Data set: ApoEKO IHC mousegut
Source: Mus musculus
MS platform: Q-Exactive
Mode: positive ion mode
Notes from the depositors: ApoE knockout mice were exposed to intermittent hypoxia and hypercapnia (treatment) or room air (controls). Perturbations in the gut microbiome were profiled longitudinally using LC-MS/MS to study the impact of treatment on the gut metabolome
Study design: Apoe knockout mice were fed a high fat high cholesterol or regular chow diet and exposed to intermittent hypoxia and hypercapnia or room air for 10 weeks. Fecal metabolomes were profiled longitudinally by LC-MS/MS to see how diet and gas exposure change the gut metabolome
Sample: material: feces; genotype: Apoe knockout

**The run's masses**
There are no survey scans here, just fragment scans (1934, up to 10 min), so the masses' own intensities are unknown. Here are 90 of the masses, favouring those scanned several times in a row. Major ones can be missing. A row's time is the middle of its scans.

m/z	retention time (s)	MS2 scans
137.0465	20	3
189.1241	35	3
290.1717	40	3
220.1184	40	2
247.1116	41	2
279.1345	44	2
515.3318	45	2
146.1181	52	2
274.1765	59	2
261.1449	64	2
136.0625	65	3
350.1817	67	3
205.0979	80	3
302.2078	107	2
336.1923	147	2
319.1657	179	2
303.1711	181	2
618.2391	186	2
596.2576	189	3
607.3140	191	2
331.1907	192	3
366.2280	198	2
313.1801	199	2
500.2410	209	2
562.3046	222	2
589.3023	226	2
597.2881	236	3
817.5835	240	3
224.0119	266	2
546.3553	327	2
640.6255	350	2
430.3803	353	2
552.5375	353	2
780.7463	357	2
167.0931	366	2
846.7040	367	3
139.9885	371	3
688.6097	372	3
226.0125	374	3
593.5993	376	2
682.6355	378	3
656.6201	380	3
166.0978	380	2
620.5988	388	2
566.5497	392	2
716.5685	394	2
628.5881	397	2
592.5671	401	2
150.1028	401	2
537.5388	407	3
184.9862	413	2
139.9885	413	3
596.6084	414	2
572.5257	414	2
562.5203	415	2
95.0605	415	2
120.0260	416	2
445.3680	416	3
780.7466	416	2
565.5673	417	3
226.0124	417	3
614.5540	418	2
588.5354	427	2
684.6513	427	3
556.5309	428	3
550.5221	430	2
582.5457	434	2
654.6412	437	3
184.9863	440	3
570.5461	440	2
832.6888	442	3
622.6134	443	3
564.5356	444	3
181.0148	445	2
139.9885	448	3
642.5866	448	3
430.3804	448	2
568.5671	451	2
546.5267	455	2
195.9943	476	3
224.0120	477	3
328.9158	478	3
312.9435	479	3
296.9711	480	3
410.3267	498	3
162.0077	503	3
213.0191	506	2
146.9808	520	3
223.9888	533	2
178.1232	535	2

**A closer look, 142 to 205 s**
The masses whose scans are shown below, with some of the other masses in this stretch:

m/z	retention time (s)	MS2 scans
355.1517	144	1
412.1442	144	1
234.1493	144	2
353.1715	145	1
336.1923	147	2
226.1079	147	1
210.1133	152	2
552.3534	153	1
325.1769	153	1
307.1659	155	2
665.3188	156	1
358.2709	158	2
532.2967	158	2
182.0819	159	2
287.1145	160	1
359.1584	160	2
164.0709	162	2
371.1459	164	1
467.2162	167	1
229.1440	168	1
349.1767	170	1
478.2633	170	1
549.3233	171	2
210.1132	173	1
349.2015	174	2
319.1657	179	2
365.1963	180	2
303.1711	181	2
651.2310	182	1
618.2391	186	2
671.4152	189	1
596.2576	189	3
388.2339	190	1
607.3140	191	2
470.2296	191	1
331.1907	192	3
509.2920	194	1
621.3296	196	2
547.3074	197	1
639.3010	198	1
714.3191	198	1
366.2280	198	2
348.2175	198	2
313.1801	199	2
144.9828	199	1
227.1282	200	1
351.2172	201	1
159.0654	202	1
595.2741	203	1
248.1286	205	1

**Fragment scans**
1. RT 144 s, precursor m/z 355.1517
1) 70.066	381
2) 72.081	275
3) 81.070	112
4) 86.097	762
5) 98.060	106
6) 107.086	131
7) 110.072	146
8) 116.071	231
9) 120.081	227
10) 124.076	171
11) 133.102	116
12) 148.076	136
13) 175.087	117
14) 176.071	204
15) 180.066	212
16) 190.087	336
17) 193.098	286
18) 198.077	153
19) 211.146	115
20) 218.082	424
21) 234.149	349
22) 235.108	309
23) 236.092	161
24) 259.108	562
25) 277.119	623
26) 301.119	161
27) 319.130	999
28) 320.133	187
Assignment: C16H23N2O7+; most likely C16H22N2O7 as [M+H]+. No structure assigned. Confidence 0.85.
Peak formulas, by exact mass: m/z 319.130 C16H19N2O5+ loss of 2 H2O; m/z 301.119 C16H17N2O4+ loss of 3 H2O; m/z 277.119 C14H17N2O4+ loss of C2H6O3; m/z 259.108 C14H15N2O3+; m/z 236.092 C12H14NO4+; m/z 235.108 C12H15N2O3+; m/z 234.149 C14H20NO2+; m/z 218.082 C12H12NO3+; m/z 198.077 C9H12NO4+; m/z 193.098 C10H13N2O2+; m/z 190.087 C11H12NO2+; m/z 180.066 C9H10NO3+; m/z 176.071 C10H10NO2+; m/z 175.087 C10H11N2O+; m/z 148.076 C9H10NO+; m/z 133.102 C10H13+; m/z 124.076 C7H10NO+; m/z 120.081 C8H10N+; m/z 116.071 C5H10NO2+; m/z 107.086 C8H11+; m/z 98.060 C5H8NO+; m/z 86.097 C5H12N+; m/z 81.070 C6H9+; m/z 72.081 C4H10N+; m/z 70.066 C4H8N+

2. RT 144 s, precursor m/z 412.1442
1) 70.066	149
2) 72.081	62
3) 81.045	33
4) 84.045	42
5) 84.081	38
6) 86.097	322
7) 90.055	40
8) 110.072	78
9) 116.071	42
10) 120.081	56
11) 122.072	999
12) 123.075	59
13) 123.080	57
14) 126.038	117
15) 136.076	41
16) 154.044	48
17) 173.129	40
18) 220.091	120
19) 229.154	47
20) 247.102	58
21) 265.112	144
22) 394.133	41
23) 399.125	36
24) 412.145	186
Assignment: Formula candidates: C20H22N5O3S+, score 0.68. The first would be C20H21N5O3S as [M+H]+. If C20H22N5O3S+: assigned product ions: 394.133 C20H20N5O2S+, 265.112 C12H17N4OS+, 247.102 C12H15N4S+, 220.091 C11H14N3S+, 154.044 C6H8N3S+, 136.076 C8H10NO+, 126.038 C6H8NS+, 122.072 C6H8N3+, 120.081 C8H10N+, 116.071 C5H10NO2+, 110.072 C5H8N3+, 90.055 C3H8NO2+, 86.097 C5H12N+, 84.045 C4H6NO+, 72.081 C4H10N+, 70.066 C4H8N+.

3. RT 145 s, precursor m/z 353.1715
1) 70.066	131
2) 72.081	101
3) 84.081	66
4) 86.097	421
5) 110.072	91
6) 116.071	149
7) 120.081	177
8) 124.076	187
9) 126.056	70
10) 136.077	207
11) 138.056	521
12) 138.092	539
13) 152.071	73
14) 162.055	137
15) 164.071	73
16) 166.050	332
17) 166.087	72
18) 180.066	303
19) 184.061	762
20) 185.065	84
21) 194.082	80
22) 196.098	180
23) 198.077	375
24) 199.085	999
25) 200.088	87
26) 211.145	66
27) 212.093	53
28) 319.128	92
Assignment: Formula candidates: C17H25N2O6+, score 0.66. The first would be C17H24N2O6 as [M+H]+. If C17H25N2O6+: fragment formulas: 319.128 C16H19N2O5+, 212.093 C10H14NO4+, 211.145 C11H19N2O2+, 198.077 C9H12NO4+, 196.098 C10H14NO3+, 194.082 C10H12NO3+, 184.061 C8H10NO4+, 180.066 C9H10NO3+, 166.087 C9H12NO2+, 166.050 C8H8NO3+, 164.071 C9H10NO2+, 162.055 C9H8NO2+, 152.071 C8H10NO2+, 138.092 C8H12NO+, 138.056 C7H8NO2+, 136.077 C8H10NO+, 126.056 C6H8NO2+, 124.076 C7H10NO+, 120.081 C8H10N+, 116.071 C5H10NO2+, 86.097 C5H12N+, 84.081 C5H10N+, 72.081 C4H10N+, 70.066 C4H8N+.

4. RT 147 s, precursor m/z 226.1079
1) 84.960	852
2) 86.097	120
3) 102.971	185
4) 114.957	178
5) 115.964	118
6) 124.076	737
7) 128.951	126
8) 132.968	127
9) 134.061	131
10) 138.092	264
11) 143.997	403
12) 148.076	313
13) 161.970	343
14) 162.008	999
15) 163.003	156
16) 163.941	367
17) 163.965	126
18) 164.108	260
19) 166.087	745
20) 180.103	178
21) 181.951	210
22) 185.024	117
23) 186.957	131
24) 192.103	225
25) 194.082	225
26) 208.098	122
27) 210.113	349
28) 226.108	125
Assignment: C11H16NO4+; most likely C11H15NO4 as [M+H]+. No structure assigned. Some main peaks are unassigned, so the spectrum may be mixed.

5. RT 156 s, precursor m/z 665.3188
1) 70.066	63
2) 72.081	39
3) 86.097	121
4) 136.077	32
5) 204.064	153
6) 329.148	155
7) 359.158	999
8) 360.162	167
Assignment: Low-mass fragments fit 86.097 C5H12N+, 70.066 C4H8N+.

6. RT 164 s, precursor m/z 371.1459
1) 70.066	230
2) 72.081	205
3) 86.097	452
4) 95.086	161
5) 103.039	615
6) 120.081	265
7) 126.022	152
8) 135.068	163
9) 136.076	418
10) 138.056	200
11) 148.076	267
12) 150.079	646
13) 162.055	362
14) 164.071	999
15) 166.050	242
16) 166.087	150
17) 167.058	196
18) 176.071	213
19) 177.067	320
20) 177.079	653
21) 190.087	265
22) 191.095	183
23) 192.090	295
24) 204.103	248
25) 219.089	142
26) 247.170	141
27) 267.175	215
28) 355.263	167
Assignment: Low-mass fragments fit 138.056 C7H8NO2+, 136.076 C8H10NO+, 120.081 C8H10N+, 103.039 C4H7O3+, 95.086 C7H11+, 86.097 C5H12N+, 72.081 C4H10N+, 70.066 C4H8N+. Possible markers: 136.076 (tyrosine immonium), 120.081 (phenylalanine immonium), 86.097 (leucine or isoleucine immonium). Formula candidates: C16H23N2O8+, score 0.47.

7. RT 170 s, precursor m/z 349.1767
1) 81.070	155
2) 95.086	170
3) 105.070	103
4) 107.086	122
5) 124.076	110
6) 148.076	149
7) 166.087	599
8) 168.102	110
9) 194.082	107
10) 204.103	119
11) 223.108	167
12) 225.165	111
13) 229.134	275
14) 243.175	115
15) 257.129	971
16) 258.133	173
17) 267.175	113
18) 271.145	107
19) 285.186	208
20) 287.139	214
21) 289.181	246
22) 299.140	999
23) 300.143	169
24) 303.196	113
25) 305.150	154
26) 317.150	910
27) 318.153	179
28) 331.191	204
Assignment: Ion formula probably C18H25N2O5+. Confidence 0.54.
Peak formulas, by exact mass: m/z 317.150 C17H21N2O4+ loss of CH4O; m/z 305.150 C16H21N2O4+ loss of C2H4O; m/z 299.140 C17H19N2O3+; m/z 287.139 C16H19N2O3+ loss of C2H6O2; m/z 271.145 C16H19N2O2+ loss of C2H6O3; m/z 257.129 C15H17N2O2+ loss of C3H8O3; m/z 243.175 C17H23O+; m/z 229.134 C14H17N2O+; m/z 225.165 C17H21+; m/z 223.108 C11H15N2O3+; m/z 204.103 C12H14NO2+; m/z 194.082 C10H12NO3+; m/z 168.102 C9H14NO2+; m/z 166.087 C9H12NO2+; m/z 148.076 C9H10NO+; m/z 124.076 C7H10NO+; m/z 107.086 C8H11+; m/z 105.070 C8H9+; m/z 95.086 C7H11+; m/z 81.070 C6H9+

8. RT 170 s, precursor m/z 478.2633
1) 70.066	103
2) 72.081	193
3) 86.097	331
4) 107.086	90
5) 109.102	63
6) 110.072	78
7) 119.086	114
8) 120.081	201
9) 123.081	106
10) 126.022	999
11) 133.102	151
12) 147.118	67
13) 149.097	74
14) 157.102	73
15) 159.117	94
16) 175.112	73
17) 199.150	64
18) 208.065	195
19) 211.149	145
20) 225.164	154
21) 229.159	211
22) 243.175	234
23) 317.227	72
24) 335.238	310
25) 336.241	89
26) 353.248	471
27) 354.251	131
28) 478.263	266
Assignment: C26H40NO5S+; most likely C26H43NO7S as [M+H-2H2O]+. No structure assigned. Confidence 0.71.
Peak formulas, by exact mass: m/z 478.263 C26H40NO5S+ precursor; m/z 353.248 C24H33O2+; m/z 335.238 C24H31O+; m/z 317.227 C24H29+; m/z 243.175 C17H23O+; m/z 229.159 C16H21O+; m/z 225.164 C17H21+; m/z 211.149 C16H19+; m/z 208.065 C7H14NO4S+; m/z 199.150 C15H19+; m/z 175.112 C12H15O+; m/z 159.117 C12H15+; m/z 157.102 C12H13+; m/z 149.097 C10H13O+; m/z 147.118 C11H15+; m/z 133.102 C10H13+; m/z 126.022 C2H8NO3S+; m/z 123.081 C8H11O+; m/z 120.081 C8H10N+; m/z 119.086 C9H11+; m/z 109.102 C8H13+; m/z 107.086 C8H11+; m/z 86.097 C5H12N+; m/z 72.081 C4H10N+; m/z 70.066 C4H8N+
Structure candidates, most likely first: CC(CCC(=O)NCCS(=O)(=O)O)C1CCC2C3C=CC4CC(=O)CCC4(C)C3CC(O)C12C as [M+H-H2O]+ (in silico), p=7%; CC(CCC(=O)NCCS(=O)(=O)O)C1CCC2=C3CCC4CC(=O)CCC4(C)C3C=CC21C as [M+H]+ (in silico), p=4%; other, p=89%

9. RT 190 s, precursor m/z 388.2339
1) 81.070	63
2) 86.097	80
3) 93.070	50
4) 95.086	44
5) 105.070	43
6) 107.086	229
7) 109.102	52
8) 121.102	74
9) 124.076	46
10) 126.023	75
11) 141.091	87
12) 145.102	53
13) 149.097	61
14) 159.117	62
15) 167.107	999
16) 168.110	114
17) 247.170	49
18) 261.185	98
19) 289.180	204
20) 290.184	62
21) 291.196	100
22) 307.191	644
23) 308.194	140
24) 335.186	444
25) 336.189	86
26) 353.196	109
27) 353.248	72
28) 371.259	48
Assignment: C19H34NO7+; most likely C19H30O7 as [M+NH4]+. No structure assigned. Confidence 0.78.
Peak formulas, by exact mass: m/z 353.196 C19H29O6+ loss of H2O + NH3; m/z 335.186 C19H27O5+ loss of 2 H2O + NH3; m/z 307.191 C18H27O4+; m/z 291.196 C18H27O3+; m/z 289.180 C18H25O3+; m/z 261.185 C17H25O2+; m/z 247.170 C16H23O2+; m/z 167.107 C10H15O2+; m/z 159.117 C12H15+; m/z 149.097 C10H13O+; m/z 145.102 C11H13+; m/z 141.091 C8H13O2+; m/z 121.102 C9H13+; m/z 109.102 C8H13+; m/z 107.086 C8H11+; m/z 105.070 C8H9+; m/z 95.086 C7H11+; m/z 93.070 C7H9+; m/z 81.070 C6H9+

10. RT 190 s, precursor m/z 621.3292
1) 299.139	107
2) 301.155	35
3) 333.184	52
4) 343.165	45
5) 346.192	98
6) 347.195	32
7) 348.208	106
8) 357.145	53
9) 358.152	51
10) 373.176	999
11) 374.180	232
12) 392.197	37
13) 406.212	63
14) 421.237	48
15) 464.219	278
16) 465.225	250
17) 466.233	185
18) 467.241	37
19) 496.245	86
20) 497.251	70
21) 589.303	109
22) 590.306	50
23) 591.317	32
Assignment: Ion formula probably C34H45N4O7+. Confidence 0.74.
Peak formulas, by exact mass: m/z 589.303 C33H41N4O6+ loss of CH4O; m/z 496.245 C27H34N3O6+; m/z 466.233 C26H32N3O5+; m/z 465.225 C26H31N3O5+•; m/z 464.219 C26H30N3O5+; m/z 406.212 C24H28N3O3+; m/z 373.176 C20H25N2O5+; m/z 357.145 C19H21N2O5+; m/z 348.208 C22H26N3O+; m/z 346.192 C22H24N3O+; m/z 343.165 C19H23N2O4+; m/z 299.139 C17H19N2O3+

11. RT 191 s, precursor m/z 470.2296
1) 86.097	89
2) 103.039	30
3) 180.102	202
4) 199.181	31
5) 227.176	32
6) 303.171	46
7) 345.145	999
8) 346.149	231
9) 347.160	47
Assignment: Formula candidates: C25H32N3O6+, score 0.64; C20H37N3NaO6S+, score 0.11. The first would be C25H31N3O6 as [M+H]+. If C25H32N3O6+: fragment formulas: 347.160 C18H23N2O5+, 345.145 C18H21N2O5+, 303.171 C17H23N2O3+, 180.102 C10H14NO2+, 86.097 C5H12N+.

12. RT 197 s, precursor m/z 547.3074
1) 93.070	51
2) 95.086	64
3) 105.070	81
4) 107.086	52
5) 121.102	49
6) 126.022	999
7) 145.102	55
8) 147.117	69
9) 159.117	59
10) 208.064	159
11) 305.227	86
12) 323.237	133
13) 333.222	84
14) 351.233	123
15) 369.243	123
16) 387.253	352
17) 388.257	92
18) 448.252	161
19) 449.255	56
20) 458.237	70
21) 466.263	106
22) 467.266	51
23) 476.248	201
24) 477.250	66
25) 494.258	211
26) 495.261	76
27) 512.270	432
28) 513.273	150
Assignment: Ion formula probably C26H47N2O8S+. Another ion of the same compound would help confirm this. Confidence 0.60.
Peak formulas, by exact mass: m/z 512.270 C26H42NO7S+ loss of H2O + NH3; m/z 494.258 C26H40NO6S+ loss of 2 H2O + NH3; m/z 476.248 C26H38NO5S+; m/z 466.263 C25H40NO5S+; m/z 458.237 C26H36NO4S+; m/z 448.252 C25H38NO4S+; m/z 387.253 C24H35O4+; m/z 208.064 C7H14NO4S+; m/z 159.117 C12H15+; m/z 147.117 C11H15+; m/z 145.102 C11H13+; m/z 126.022 C2H8NO3S+; m/z 121.102 C9H13+; m/z 107.086 C8H11+; m/z 105.070 C8H9+; m/z 95.086 C7H11+; m/z 93.070 C7H9+

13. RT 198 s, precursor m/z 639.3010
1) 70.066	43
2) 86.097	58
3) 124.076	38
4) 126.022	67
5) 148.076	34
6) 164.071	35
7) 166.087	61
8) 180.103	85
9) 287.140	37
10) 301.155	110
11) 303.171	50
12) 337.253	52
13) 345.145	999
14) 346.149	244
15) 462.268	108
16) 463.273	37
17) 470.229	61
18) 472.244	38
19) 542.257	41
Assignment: Ion formula probably C33H43N4O9+. Confidence 0.59.
Peak formulas, by exact mass: m/z 470.229 C25H32N3O6+; m/z 345.145 C18H21N2O5+; m/z 337.253 C24H33O+; m/z 303.171 C17H23N2O3+; m/z 301.155 C17H21N2O3+; m/z 180.103 C10H14NO2+; m/z 166.087 C9H12NO2+; m/z 86.097 C5H12N+; m/z 70.066 C4H8N+

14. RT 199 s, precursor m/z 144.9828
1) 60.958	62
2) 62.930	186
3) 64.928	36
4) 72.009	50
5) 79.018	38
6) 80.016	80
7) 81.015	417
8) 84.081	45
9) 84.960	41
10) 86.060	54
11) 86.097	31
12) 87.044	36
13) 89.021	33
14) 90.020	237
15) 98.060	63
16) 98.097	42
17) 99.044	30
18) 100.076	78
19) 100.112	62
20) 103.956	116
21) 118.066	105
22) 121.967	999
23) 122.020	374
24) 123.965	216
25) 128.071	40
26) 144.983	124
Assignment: Reads as inorganic or metal-containing ion. This scan alone may not settle the call. Confidence 0.78.

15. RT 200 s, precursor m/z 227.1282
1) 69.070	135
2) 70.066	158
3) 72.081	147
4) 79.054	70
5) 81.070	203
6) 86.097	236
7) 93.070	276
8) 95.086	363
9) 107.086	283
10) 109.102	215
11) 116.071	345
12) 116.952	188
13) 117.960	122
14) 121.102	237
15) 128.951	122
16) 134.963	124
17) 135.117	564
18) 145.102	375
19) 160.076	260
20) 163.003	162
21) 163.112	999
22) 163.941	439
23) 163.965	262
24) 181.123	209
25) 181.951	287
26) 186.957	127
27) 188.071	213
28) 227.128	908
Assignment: Neutral losses: CH2O2 to 181.123, CH2O2 + H2O to 163.112, C5H8O4 to 95.086, C6H10O4 to 81.070. Low-mass fragments fit 163.112 C11H15O+, 135.117 C10H15+, 121.102 C9H13+, 109.102 C8H13+, 107.086 C8H11+, 95.086 C7H11+, 93.070 C7H9+, 86.097 C5H12N+, 81.070 C6H9+, 79.054 C6H7+, 72.081 C4H10N+, 70.066 C4H8N+, 69.070 C5H9+. Possible markers: 86.097 (leucine or isoleucine immonium), 70.066 (proline immonium).

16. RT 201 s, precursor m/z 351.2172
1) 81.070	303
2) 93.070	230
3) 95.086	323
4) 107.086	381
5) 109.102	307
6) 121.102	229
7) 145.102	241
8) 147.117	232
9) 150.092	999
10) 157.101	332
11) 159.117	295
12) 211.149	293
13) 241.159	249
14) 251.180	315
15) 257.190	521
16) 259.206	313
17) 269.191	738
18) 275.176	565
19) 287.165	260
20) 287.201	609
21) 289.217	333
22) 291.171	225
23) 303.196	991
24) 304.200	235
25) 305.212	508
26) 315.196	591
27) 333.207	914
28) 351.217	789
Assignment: C20H31O5+; most likely C20H30O5 as [M+H]+. No structure assigned. Confidence 0.91.
Peak formulas, by exact mass: m/z 351.217 C20H31O5+ precursor; m/z 333.207 C20H29O4+ loss of H2O; m/z 315.196 C20H27O3+ loss of 2 H2O; m/z 305.212 C19H29O3+ loss of CH2O2; m/z 303.196 C19H27O3+ loss of CH4O2; m/z 289.217 C19H29O2+ loss of CH2O3; m/z 287.201 C19H27O2+ loss of CH2O2 + H2O; m/z 287.165 C18H23O3+; m/z 269.191 C19H25O+; m/z 259.206 C18H27O+ loss of C2H4O4; m/z 257.190 C18H25O+ loss of C2H6O4; m/z 251.180 C19H23+; m/z 241.159 C17H21O+; m/z 159.117 C12H15+; m/z 157.101 C12H13+; m/z 147.117 C11H15+; m/z 145.102 C11H13+; m/z 121.102 C9H13+; m/z 109.102 C8H13+; m/z 107.086 C8H11+; m/z 95.086 C7H11+; m/z 93.070 C7H9+; m/z 81.070 C6H9+

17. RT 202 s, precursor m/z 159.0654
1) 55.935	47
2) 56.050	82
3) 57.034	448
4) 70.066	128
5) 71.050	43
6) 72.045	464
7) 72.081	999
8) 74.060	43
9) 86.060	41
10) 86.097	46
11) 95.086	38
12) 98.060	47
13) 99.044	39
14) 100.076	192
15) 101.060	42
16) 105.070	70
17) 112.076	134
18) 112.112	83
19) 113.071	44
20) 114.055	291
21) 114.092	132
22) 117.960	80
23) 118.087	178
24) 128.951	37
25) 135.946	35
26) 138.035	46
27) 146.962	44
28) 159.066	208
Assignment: Low-mass fragments fit 114.055 C5H8NO2+, 105.070 C8H9+, 57.034 C3H5O+, 56.050 C3H6N+.

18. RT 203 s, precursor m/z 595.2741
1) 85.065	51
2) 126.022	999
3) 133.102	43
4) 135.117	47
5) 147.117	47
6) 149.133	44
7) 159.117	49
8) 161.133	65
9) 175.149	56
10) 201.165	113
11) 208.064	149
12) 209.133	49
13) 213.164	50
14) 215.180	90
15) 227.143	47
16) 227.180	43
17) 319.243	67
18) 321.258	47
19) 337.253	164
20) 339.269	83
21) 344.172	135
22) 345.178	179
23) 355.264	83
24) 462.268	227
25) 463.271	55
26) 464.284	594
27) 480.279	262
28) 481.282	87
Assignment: Ion formula probably C26H47N2O9S2+. Another ion of the same compound would help confirm this. Confidence 0.63.
Peak formulas, by exact mass: m/z 355.264 C24H35O2+; m/z 345.178 C16H27NO7+•; m/z 339.269 C24H35O+; m/z 227.180 C17H23+; m/z 227.143 C16H19O+; m/z 215.180 C16H23+; m/z 213.164 C16H21+; m/z 208.064 C7H14NO4S+; m/z 201.165 C15H21+; m/z 175.149 C13H19+; m/z 161.133 C12H17+; m/z 159.117 C12H15+; m/z 149.133 C11H17+; m/z 147.117 C11H15+; m/z 135.117 C10H15+; m/z 133.102 C10H13+; m/z 126.022 C2H8NO3S+; m/z 85.065 C5H9O+

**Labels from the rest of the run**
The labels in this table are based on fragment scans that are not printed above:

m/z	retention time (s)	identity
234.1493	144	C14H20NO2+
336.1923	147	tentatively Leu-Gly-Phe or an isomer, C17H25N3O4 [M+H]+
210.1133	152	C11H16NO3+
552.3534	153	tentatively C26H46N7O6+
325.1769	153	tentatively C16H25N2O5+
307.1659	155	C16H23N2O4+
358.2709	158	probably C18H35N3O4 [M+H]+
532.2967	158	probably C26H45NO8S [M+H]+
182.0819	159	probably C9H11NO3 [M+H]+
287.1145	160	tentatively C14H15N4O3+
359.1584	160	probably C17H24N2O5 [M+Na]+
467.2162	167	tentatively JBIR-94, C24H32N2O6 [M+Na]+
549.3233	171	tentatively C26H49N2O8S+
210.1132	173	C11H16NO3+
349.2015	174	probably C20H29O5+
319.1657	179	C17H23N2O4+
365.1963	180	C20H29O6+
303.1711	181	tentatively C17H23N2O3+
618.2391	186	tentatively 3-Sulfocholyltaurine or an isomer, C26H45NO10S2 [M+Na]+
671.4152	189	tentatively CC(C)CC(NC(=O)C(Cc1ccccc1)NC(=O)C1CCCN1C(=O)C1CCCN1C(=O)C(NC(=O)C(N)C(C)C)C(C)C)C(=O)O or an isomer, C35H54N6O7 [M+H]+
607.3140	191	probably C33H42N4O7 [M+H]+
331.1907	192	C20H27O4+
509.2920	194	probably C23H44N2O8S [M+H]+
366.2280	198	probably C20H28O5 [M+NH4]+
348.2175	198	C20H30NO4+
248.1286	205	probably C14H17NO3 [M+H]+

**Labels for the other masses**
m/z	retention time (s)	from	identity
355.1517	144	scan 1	probably C16H22N2O7 [M+H]+
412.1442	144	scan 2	unlabelled
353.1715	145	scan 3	unlabelled
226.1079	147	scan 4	probably C11H15NO4 [M+H]+ (the spectrum may be mixed)
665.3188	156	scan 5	unlabelled
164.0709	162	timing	probably [M+H-H2O]+ of the molecule that gives 182.0819 (C9H11NO3)
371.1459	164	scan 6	unlabelled
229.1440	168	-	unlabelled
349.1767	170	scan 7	tentatively C18H25N2O5+
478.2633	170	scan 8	probably C26H43NO7S [M+H-2H2O]+
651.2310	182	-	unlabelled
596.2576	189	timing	probably [M+H]+ of the molecule that gives 618.2391 (tentatively 3-Sulfocholyltaurine or an isomer)
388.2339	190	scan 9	probably C19H30O7 [M+NH4]+
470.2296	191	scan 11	unlabelled
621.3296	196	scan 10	tentatively C34H45N4O7+
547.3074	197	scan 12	tentatively C26H47N2O8S+
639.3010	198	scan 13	tentatively C33H43N4O9+
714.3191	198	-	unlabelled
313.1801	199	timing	probably [M+H-2H2O]+ of the molecule that gives 366.2280 (C20H28O5)
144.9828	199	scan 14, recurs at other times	probably an inorganic or metal-containing ion (perhaps background, or a peak's tail)
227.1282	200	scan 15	unlabelled
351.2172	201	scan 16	probably C20H30O5 [M+H]+
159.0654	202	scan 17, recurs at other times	unlabelled (perhaps background, or a peak's tail)
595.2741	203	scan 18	tentatively C26H47N2O9S2+

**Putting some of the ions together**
- At 159 s, 2 masses probably come from one molecule, C9H11NO3: 182.0819 [M+H]+ and 164.0709 [M+H-H2O]+.
- At 186 s, 2 masses probably come from one molecule, tentatively 3-Sulfocholyltaurine or an isomer (C26H45NO10S2): 618.2391 [M+Na]+ and 596.2576 [M+H]+.
- At 198 s, 2 masses probably come from one molecule, C20H28O5: 366.2280 [M+NH4]+ and 313.1801 [M+H-2H2O]+.